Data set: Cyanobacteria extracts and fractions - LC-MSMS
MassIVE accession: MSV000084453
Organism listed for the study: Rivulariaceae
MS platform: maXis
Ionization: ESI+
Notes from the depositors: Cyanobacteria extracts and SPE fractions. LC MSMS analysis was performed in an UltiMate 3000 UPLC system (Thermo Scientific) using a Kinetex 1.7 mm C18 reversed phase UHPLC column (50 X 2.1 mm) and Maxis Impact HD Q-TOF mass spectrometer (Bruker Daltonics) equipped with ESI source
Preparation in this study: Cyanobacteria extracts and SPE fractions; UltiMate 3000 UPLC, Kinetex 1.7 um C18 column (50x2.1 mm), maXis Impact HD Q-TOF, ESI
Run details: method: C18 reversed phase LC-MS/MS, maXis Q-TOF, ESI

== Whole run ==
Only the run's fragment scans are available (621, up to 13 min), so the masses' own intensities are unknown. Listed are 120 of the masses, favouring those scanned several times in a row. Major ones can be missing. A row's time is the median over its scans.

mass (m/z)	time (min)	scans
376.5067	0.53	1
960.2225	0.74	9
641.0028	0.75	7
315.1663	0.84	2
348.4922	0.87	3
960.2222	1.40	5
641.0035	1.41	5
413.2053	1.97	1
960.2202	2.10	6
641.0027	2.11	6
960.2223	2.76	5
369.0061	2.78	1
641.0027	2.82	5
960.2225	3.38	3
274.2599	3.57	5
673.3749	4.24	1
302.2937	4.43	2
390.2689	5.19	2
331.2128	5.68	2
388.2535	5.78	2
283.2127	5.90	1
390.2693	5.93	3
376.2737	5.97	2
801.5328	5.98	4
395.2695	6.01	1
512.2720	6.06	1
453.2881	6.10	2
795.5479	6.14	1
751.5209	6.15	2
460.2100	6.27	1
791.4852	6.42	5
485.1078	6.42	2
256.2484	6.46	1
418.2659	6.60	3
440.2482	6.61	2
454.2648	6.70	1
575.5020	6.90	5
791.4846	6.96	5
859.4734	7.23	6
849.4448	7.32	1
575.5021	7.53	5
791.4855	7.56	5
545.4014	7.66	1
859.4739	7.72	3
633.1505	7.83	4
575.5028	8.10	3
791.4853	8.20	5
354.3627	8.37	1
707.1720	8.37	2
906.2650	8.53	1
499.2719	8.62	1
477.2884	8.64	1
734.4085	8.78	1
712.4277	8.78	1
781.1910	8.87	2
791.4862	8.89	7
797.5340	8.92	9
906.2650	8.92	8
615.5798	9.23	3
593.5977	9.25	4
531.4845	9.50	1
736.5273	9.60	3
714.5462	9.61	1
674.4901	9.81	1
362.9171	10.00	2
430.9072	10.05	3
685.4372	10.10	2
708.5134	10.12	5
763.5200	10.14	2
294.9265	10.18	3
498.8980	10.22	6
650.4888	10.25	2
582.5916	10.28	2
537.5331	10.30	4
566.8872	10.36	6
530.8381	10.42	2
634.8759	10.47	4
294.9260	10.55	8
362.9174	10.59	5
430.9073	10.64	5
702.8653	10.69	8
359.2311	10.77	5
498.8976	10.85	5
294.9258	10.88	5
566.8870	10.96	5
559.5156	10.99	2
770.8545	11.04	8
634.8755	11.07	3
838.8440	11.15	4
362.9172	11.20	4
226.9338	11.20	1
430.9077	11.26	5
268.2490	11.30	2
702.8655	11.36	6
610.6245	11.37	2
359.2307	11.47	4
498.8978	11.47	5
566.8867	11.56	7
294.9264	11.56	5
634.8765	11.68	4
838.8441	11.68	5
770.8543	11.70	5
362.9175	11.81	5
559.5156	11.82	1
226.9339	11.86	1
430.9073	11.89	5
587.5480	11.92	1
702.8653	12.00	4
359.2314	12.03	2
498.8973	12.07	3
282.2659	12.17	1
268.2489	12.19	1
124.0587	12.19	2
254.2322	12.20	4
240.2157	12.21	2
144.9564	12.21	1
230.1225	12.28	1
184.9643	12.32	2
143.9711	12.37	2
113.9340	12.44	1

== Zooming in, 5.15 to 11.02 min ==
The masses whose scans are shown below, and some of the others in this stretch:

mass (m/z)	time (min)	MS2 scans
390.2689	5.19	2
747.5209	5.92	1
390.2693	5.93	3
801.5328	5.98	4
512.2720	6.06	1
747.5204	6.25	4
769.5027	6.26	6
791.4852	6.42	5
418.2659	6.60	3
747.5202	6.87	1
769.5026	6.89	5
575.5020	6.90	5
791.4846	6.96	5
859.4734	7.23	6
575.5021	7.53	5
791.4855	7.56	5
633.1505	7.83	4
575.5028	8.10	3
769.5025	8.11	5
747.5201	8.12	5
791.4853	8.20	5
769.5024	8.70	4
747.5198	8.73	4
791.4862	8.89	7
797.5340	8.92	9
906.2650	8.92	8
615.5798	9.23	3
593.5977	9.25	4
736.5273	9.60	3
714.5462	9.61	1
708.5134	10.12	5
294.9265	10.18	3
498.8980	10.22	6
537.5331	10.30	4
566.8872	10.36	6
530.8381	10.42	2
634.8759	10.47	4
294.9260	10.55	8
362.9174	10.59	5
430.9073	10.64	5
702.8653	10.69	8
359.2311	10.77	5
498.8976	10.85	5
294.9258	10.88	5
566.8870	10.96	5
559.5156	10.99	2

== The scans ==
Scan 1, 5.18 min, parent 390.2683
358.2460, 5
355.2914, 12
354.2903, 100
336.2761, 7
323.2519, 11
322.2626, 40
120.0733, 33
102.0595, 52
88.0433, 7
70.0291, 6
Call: Mass differences fit HCl to 354.2903. No formula scored well. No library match.

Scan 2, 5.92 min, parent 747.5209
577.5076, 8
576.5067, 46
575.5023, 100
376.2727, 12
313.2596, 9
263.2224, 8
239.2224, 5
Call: Likely formula C40H75O10P ([M+H]+, ion C40H76O10P+). (p = 0.81).
Peak assignments:
- 263.2224: C14H31O4+
- 575.5023: C37H67O4+ (C3H9O6P lost)

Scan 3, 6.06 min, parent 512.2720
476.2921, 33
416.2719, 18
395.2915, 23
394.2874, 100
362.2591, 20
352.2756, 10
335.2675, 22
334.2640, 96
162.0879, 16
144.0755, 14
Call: Mass differences fit HCl to 476.2921. No formula scored well. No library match.

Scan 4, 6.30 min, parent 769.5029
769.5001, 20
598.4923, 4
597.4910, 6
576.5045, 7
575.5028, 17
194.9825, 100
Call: Best ion formula, uncertain: C40H75NaO10P+.
Peak assignments:
- 597.4910: C39H65O4+
- 769.5001: C40H75NaO10P+ (precursor)

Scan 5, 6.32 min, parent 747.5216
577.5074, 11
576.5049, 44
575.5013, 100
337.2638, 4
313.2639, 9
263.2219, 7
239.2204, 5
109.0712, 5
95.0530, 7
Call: Likely formula C40H75O10P ([M+H]+, ion C40H76O10P+). (p = 0.82).
Peak assignments:
- 263.2219: C14H31O4+
- 575.5013: C37H67O4+ (C3H9O6P lost)

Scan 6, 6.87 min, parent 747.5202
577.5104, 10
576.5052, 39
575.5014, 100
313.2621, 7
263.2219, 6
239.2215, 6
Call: Likely formula C40H75O10P ([M+H]+, ion C40H76O10P+). (p = 0.83).
Peak assignments:
- 263.2219: C14H31O4+
- 575.5014: C37H67O4+ (C3H9O6P lost)

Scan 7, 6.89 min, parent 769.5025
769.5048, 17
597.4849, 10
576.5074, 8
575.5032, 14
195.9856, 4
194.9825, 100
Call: Best ion formula, uncertain: C40H75NaO10P+.

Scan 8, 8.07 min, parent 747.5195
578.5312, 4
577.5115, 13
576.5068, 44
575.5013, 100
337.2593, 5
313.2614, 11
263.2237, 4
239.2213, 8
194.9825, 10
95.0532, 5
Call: Likely formula C40H75O10P ([M+H]+, ion C40H76O10P+). (p = 0.81).
Peak assignments:
- 337.2593: C17H37O6+
- 575.5013: C37H67O4+ (C3H9O6P lost)

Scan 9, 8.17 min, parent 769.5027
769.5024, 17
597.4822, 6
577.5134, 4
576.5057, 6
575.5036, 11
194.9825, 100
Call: Best ion formula, uncertain: C40H75NaO10P+.

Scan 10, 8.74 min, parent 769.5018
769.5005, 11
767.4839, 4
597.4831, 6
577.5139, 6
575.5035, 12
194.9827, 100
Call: Best ion formula, uncertain: C40H75NaO10P+.

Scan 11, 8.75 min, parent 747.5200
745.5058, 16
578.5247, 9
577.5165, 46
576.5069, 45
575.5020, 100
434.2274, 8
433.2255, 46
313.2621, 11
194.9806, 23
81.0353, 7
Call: Likely formula C40H75O10P ([M+H]+, ion C40H76O10P+). (p = 0.92).
Peak assignments:
- 575.5020: C37H67O4+ (C3H9O6P lost)
- 577.5165: C37H69O4+ (C3H7O6P lost)

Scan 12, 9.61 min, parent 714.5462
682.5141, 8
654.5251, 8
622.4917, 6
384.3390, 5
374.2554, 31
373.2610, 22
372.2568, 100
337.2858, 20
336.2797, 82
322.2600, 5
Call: Ranked ion formulas (unconfirmed): C40H77NO7P+ 0.33. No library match.

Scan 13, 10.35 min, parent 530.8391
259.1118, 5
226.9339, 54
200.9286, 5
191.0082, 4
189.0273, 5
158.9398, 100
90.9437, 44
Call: Likely inorganic or metal-containing ion. (p = 0.80)

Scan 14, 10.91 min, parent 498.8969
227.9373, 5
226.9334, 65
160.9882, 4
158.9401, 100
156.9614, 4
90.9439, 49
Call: Likely salt cluster ion. (p = 0.80)

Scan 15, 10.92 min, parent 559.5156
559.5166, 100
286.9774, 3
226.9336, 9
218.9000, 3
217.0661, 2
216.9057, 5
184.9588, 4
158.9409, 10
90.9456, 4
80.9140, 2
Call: Likely inorganic or metal-containing ion. A better scan would help confirm this. (p = 0.76)

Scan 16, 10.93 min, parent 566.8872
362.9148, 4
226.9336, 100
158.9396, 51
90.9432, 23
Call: Likely salt cluster ion. (p = 0.80)

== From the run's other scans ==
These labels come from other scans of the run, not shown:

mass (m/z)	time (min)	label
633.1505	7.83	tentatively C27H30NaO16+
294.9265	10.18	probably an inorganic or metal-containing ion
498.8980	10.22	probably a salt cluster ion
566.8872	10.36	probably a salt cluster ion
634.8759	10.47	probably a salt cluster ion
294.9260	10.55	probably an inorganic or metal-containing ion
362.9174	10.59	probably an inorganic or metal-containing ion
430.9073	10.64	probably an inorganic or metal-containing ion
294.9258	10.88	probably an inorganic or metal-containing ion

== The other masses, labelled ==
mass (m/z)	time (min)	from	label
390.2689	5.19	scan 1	unassigned
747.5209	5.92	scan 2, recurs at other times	probably C40H75O10P [M+H]+ (perhaps background, or a peak's tail)
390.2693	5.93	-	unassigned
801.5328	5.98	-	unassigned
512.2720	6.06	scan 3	unassigned
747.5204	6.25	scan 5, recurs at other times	probably C40H75O10P [M+H]+ (perhaps background, or a peak's tail)
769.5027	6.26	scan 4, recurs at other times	tentatively C40H75NaO10P+ (perhaps background, or a peak's tail)
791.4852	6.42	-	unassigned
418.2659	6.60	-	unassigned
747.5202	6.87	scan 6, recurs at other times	probably C40H75O10P [M+H]+ (perhaps background, or a peak's tail)
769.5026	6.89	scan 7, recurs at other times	tentatively C40H75NaO10P+ (perhaps background, or a peak's tail)
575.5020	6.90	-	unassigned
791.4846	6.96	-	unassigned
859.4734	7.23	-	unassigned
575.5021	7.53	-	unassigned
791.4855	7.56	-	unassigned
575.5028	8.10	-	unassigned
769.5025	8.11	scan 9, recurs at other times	tentatively C40H75NaO10P+ (perhaps background, or a peak's tail)
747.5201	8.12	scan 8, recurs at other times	probably C40H75O10P [M+H]+ (perhaps background, or a peak's tail)
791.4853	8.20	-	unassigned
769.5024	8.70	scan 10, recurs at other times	tentatively C40H75NaO10P+ (perhaps background, or a peak's tail)
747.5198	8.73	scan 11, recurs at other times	probably C40H75O10P [M+H]+ (perhaps background, or a peak's tail)
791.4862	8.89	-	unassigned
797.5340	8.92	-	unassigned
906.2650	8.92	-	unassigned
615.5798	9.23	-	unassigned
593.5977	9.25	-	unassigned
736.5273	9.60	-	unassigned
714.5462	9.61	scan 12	unassigned
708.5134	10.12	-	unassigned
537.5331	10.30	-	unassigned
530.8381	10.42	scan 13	probably an inorganic or metal-containing ion
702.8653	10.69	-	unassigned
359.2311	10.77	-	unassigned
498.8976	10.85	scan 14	probably a salt cluster ion
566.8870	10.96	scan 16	probably a salt cluster ion
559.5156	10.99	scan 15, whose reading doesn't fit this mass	unassigned